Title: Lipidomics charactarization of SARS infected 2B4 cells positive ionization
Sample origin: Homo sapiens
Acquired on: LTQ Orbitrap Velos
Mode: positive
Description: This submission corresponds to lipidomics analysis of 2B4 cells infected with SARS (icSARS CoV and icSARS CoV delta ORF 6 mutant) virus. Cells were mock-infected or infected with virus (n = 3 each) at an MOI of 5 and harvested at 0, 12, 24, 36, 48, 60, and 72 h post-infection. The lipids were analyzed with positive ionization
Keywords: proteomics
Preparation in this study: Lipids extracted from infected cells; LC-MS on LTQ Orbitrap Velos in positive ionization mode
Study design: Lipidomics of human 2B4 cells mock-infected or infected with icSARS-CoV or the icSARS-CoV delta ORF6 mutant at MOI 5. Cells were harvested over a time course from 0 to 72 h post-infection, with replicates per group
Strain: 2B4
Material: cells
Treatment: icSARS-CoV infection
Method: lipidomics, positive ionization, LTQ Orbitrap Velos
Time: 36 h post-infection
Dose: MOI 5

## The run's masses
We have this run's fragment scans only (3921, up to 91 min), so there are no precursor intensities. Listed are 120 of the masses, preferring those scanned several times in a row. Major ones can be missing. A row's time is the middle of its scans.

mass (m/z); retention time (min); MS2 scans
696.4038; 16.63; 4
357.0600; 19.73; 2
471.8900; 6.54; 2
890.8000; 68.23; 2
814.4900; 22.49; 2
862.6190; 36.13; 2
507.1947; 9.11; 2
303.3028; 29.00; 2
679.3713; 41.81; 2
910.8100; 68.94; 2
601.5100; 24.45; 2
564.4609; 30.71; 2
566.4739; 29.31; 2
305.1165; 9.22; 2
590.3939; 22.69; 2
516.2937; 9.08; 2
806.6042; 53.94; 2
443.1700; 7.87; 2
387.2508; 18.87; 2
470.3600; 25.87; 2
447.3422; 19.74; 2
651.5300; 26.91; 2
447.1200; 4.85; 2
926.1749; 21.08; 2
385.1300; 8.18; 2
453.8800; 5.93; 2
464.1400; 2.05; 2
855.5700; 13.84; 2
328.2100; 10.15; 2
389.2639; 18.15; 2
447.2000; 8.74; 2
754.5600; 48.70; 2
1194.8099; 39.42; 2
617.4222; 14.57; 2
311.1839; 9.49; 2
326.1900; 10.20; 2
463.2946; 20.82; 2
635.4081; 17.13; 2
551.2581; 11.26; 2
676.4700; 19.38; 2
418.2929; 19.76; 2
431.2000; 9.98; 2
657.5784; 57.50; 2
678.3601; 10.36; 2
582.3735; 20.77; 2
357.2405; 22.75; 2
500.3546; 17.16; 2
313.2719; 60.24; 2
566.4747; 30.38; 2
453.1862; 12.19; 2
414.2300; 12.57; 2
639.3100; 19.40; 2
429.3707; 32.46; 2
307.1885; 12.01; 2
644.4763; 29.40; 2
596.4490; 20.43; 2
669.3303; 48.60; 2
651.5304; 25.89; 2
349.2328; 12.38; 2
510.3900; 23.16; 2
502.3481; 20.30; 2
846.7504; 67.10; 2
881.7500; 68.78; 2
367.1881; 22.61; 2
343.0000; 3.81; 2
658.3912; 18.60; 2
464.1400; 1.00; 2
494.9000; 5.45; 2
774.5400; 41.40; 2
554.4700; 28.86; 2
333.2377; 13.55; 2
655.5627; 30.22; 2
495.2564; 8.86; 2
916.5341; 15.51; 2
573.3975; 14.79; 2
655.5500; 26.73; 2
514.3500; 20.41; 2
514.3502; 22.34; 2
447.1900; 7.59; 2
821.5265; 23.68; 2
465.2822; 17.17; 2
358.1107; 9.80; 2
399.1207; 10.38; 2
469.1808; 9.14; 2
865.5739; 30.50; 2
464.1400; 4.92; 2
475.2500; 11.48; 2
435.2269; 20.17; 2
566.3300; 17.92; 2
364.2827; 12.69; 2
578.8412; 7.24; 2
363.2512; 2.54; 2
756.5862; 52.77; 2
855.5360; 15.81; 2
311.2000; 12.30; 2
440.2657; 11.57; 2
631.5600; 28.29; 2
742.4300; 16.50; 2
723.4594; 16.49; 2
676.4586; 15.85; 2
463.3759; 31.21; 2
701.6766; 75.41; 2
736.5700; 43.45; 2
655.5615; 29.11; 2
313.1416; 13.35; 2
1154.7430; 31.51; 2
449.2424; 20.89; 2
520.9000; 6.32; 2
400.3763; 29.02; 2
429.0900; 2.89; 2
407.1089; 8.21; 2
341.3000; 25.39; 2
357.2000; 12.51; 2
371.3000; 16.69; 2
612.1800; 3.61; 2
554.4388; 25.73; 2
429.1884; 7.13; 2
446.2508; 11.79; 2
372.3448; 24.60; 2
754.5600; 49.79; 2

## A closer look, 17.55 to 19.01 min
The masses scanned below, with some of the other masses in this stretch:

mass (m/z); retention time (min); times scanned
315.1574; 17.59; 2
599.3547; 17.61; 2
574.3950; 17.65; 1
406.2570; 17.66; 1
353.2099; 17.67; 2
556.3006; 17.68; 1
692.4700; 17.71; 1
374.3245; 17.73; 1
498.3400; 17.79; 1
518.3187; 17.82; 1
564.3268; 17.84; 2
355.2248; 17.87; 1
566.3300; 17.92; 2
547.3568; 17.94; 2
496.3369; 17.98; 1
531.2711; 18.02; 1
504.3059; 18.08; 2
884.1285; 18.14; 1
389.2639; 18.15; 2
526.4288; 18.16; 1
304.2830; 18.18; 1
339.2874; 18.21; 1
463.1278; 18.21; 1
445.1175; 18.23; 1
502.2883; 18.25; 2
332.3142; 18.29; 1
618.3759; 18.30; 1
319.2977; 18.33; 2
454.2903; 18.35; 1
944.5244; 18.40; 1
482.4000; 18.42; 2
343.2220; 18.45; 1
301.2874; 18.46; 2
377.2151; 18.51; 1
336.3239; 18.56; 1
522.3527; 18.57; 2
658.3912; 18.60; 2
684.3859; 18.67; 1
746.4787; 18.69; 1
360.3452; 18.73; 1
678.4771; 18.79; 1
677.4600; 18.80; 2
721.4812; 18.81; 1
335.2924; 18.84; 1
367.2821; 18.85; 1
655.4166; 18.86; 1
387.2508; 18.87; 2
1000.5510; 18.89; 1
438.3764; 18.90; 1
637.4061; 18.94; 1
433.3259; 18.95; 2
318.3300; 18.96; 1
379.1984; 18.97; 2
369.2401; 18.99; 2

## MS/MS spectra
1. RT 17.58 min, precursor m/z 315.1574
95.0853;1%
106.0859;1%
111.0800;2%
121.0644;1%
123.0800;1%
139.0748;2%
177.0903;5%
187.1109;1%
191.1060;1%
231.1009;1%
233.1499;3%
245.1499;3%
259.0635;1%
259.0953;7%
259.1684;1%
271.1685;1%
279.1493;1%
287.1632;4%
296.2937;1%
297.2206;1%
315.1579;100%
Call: Ion formula probably C19H23O4+. This scan alone may not settle the call.
Peaks: 95.0853 C7H11+ | 111.0800 C7H11O+ | 121.0644 C8H9O+ | 123.0800 C8H11O+ | 139.0748 C8H11O2+ | 177.0903 C11H13O2+ | 187.1109 C13H15O+ | 191.1060 C12H15O2+ | 231.1009 C14H15O3+ (loss of C5H8O) | 259.0953 C15H15O4+ (loss of C4H8) | 259.1684 C17H23O2+ (loss of C2O2) | 271.1685 C18H23O2+ (loss of CO2) | 287.1632 C18H23O3+ (loss of CO) | 315.1579 C19H23O4+ precursor

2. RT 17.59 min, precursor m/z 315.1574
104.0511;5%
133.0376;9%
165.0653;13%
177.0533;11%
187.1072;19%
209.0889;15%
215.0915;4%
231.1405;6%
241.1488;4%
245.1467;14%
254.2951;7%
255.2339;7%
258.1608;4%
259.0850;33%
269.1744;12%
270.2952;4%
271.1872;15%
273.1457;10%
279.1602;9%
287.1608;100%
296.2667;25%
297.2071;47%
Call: Ion formula probably C19H23O4+.

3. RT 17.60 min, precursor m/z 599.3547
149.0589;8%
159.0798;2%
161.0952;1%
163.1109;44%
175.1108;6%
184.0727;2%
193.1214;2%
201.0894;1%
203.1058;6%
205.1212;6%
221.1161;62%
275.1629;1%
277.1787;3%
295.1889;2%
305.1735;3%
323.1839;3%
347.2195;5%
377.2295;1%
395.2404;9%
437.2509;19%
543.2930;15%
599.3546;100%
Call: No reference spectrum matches. Formula candidates: C35H51O8+, score 0.84. Top candidate: [M+H]+ of C35H50O8. If C35H51O8+: assigned product ions: 543.2930 C31H43O8+, 437.2509 C24H37O7+, 395.2404 C22H35O6+, 347.2195 C21H31O4+, 323.1839 C18H27O5+, 305.1735 C18H25O4+, 277.1787 C17H25O3+, 221.1161 C13H17O3+, 205.1212 C13H17O2+, 203.1058 C13H15O2+, 175.1108 C12H15O+, 163.1109 C11H15O+, 149.0589 C9H9O2+. Mass differences fit C4H8 to 543.2930.

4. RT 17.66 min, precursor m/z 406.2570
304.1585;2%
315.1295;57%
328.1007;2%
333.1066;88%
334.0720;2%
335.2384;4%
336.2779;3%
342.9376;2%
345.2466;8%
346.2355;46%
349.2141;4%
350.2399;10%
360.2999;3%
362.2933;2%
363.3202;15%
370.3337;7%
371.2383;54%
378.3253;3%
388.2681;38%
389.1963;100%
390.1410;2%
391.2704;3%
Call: Ion formula probably C23H36NO5+. This scan alone may not settle the call. Much of the strong signal is not assigned to this ion.

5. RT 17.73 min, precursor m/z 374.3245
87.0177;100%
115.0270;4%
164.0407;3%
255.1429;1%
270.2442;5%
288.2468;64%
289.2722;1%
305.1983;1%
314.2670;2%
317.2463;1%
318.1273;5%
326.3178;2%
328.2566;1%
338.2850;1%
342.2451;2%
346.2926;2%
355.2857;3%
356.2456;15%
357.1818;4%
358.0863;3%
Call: Ion formula probably C21H44NO4+. Much of the strong signal is not assigned to this ion.

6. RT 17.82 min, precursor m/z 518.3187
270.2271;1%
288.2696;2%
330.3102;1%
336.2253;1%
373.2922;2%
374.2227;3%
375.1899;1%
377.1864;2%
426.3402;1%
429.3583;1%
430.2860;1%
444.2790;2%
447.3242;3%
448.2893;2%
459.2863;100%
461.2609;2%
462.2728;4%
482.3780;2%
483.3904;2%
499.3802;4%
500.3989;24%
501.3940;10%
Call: Tentatively the lipid LPC 16:0 (C24H50NO7P, [M+Na]+). This scan alone may not settle the call.
Peaks: 459.2863 C24H44O6P+

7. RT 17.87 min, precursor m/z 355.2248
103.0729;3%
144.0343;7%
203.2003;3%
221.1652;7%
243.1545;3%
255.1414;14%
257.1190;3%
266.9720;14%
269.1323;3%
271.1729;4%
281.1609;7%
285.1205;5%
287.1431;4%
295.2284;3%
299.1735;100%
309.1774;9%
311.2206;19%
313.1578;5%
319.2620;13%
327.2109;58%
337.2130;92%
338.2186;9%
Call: Ion formula probably C23H31O3+. Much of the strong signal is not assigned to this ion.

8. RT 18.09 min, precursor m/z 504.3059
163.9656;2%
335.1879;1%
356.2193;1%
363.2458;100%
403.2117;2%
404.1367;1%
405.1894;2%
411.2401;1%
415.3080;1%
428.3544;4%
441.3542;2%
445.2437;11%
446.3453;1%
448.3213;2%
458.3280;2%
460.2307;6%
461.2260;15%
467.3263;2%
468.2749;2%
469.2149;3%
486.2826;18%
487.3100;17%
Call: Composition C25H47NO7P+; not identified further. This scan alone may not settle the call.

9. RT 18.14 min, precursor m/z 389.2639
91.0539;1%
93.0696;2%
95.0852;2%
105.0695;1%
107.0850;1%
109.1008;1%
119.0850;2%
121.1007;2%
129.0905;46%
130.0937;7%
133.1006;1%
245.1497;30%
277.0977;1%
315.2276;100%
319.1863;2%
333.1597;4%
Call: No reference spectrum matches. Formula candidates: C22H38NaO4+, score 0.16. Fragments with one fitting formula: 129.0905 C7H13O2+.

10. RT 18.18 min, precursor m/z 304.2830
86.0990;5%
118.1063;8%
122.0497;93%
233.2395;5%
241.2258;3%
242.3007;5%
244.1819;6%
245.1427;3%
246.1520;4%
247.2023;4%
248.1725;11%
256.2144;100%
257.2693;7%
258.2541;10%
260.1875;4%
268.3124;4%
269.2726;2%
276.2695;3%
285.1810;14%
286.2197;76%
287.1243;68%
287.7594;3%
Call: Composition C17H38NO3+; not identified further. This scan alone may not settle the call. Much of the strong signal is not assigned to this ion.

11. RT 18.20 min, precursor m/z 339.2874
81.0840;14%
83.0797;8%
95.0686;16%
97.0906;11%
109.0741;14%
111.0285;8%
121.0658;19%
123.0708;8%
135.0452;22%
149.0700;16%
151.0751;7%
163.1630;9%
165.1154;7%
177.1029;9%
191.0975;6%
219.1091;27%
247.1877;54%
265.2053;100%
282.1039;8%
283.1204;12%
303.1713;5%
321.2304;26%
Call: Ion formula probably C21H39O3+. This scan alone may not settle the call. Much of the strong signal is not assigned to this ion.

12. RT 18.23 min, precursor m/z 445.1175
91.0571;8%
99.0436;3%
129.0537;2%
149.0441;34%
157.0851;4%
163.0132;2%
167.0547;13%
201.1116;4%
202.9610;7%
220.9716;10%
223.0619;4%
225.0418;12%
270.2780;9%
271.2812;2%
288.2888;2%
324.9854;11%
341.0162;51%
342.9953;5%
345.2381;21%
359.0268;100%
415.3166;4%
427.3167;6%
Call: Reads as siloxane background ion.

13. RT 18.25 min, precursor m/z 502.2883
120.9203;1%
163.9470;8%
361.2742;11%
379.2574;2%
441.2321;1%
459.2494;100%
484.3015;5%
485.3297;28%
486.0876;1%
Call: Ion formula probably C23H46NNaO7P+.

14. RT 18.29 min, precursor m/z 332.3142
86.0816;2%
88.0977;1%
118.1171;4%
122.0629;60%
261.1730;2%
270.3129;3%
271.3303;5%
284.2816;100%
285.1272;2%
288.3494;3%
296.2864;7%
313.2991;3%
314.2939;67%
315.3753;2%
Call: Ion formula probably C19H42NO3+. This scan alone may not settle the call. Much of the strong signal is not assigned to this ion.

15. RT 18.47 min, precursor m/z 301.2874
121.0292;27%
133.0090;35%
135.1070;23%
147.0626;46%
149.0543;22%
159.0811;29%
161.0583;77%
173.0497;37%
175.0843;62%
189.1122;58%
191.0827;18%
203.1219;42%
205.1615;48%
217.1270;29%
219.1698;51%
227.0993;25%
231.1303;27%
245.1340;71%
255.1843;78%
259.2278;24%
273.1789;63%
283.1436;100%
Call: Composition C22H37+; not identified further. This scan alone may not settle the call. Much of the strong signal is not assigned to this ion.

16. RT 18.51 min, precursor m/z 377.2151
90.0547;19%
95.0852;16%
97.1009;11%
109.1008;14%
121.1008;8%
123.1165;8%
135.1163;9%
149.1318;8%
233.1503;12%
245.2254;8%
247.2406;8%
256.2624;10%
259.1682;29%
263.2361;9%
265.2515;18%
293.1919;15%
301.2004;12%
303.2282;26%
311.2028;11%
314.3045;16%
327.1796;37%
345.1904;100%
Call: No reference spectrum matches. No confident formula. Mass differences fit CH4O to 345.1904. Fragments with one fitting formula: 149.1318 C11H17+, 135.1163 C10H15+, 123.1165 C9H15+, 121.1008 C9H13+, 109.1008 C8H13+, 97.1009 C7H13+, 95.0852 C7H11+, 90.0547 C3H8NO2+.

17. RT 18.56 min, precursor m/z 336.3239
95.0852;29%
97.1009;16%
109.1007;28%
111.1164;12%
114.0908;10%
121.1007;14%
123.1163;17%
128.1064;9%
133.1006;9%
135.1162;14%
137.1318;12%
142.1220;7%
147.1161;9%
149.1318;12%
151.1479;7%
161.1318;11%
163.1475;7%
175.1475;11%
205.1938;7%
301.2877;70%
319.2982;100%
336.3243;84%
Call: Tentatively the lipid FA 22:2 amide (C22H41NO, [M+H]+).
Peaks: 95.0852 C7H11+ | 97.1009 C7H13+ | 109.1007 C8H13+ | 111.1164 C8H15+ | 114.0908 C6H12NO+ | 121.1007 C9H13+ | 123.1163 C9H15+ | 128.1064 C7H14NO+ | 133.1006 C10H13+ | 135.1162 C10H15+ | 137.1318 C10H17+ | 142.1220 C8H16NO+ | 147.1161 C11H15+ | 149.1318 C11H17+ | 151.1479 C11H19+ | 161.1318 C12H17+ | 163.1475 C12H19+ | 175.1475 C13H19+ | 205.1938 C15H25+ | 301.2877 C22H37+ (loss of H2O + NH3) | 319.2982 C22H39O+ (loss of NH3) | 336.3243 C22H42NO+ precursor

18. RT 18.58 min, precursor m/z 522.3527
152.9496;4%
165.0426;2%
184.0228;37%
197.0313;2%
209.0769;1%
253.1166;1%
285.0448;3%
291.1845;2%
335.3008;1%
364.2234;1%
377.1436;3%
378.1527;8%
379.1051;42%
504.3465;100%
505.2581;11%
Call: Composition C26H53NO7P+; not identified further. This scan alone may not settle the call.

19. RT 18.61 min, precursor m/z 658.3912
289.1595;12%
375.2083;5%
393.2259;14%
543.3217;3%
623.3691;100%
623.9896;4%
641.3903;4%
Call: Composition C37H56NO9+; not identified further. This scan alone may not settle the call. Much of the strong signal is not assigned to this ion.

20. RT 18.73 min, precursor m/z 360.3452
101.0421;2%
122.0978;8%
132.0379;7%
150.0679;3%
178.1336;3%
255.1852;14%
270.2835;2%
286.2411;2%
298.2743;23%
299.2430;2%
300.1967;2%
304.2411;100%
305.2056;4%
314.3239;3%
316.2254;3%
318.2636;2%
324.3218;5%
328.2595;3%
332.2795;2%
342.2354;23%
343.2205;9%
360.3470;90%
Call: Ion formula probably C21H46NO3+. Much of the strong signal is not assigned to this ion.

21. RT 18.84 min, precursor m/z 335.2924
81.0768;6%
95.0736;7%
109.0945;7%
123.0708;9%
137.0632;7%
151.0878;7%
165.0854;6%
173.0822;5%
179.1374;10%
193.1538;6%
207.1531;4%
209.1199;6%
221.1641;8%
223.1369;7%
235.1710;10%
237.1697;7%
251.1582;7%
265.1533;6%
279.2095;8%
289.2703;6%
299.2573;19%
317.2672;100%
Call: Composition C22H39O2+; not identified further. This scan alone may not settle the call. Much of the strong signal is not assigned to this ion.

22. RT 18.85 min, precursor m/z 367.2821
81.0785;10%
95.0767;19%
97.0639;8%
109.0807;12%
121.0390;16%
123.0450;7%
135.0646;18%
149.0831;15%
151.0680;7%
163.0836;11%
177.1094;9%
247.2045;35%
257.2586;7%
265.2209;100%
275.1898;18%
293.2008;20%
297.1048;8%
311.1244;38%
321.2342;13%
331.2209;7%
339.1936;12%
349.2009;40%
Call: Ion formula probably C22H39O4+. This scan alone may not settle the call. Much of the strong signal is not assigned to this ion.

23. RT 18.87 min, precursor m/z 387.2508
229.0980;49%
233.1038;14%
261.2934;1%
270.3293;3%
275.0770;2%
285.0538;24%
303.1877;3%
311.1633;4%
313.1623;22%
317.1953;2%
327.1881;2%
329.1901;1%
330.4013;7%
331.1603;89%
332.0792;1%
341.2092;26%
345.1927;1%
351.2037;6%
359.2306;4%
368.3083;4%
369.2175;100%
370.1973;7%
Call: Ion formula probably C24H35O4+. This scan alone may not settle the call. Much of the strong signal is not assigned to this ion.

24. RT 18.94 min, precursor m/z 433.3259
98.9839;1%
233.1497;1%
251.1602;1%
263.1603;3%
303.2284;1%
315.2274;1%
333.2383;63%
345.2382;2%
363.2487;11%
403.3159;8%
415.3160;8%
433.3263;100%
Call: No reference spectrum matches. Formula candidates: C25H46NaO4+, score 0.30. Mass differences fit H2O to 415.3160, CH2O to 403.3159.

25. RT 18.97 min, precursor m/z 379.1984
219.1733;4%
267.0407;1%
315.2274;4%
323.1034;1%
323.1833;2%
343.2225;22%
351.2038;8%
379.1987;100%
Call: Ion formula probably C20H33ClNaO3+.
Peaks: 219.1733 C15H23O+ | 315.2274 C19H32NaO2+ (loss of CHClO) | 343.2225 C20H32NaO3+ (loss of HCl) | 351.2038 C19H33ClNaO2+ (loss of CO) | 379.1987 C20H33ClNaO3+ precursor

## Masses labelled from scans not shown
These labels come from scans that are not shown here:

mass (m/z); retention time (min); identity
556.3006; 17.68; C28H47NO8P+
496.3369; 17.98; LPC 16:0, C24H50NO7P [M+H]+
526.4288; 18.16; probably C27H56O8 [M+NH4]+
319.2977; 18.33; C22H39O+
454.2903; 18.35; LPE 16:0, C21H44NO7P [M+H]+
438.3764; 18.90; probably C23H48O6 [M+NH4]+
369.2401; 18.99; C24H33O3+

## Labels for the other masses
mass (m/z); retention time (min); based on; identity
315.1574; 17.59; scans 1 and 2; tentatively C19H23O4+
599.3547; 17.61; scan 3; unknown
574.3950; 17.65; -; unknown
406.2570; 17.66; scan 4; tentatively C23H36NO5+ (the spectrum may be mixed)
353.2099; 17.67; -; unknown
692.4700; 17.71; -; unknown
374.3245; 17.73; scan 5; tentatively C21H44NO4+ (the spectrum may be mixed)
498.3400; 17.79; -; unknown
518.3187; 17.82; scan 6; tentatively LPC 16:0, C24H50NO7P [M+Na]+
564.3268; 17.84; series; likely an ethoxylated polymer, one of a series with steps of C2H4O
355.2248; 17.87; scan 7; tentatively C23H31O3+ (the spectrum may be mixed)
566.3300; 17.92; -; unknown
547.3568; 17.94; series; likely an ethoxylated polymer, one of a series with steps of C2H4O
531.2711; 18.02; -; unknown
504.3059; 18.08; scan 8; probably C25H47NO7P+
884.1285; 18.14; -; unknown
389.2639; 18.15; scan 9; unknown
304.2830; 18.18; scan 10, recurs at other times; probably C17H38NO3+ (the spectrum may be mixed) (perhaps background, or a peak's tail)
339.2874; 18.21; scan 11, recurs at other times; tentatively C21H39O3+ (the spectrum may be mixed) (perhaps background, or a peak's tail)
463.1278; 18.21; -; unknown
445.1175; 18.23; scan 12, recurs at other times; probably a siloxane background ion (perhaps background, or a peak's tail)
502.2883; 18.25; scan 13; tentatively C23H46NNaO7P+
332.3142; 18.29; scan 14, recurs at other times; tentatively C19H42NO3+ (the spectrum may be mixed) (perhaps background, or a peak's tail)
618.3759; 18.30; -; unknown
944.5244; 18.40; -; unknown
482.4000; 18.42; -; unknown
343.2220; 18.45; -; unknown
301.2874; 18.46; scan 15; probably C22H37+ (the spectrum may be mixed)
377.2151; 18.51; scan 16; unknown
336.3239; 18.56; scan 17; tentatively FA 22:2 amide, C22H41NO [M+H]+, usually a lab contaminant
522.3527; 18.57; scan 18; probably C26H53NO7P+
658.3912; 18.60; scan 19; probably C37H56NO9+ (the spectrum may be mixed)
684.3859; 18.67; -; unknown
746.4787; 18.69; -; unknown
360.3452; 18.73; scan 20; tentatively C21H46NO3+ (the spectrum may be mixed)
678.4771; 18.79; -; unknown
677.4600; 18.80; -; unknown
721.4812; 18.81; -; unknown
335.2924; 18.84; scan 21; probably C22H39O2+ (the spectrum may be mixed)
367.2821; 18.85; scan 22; tentatively C22H39O4+ (the spectrum may be mixed)
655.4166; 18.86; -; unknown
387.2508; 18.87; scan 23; tentatively C24H35O4+ (the spectrum may be mixed)
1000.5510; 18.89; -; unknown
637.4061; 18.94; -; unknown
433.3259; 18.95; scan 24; unknown
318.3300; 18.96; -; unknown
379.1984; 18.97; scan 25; tentatively C20H33ClNaO3+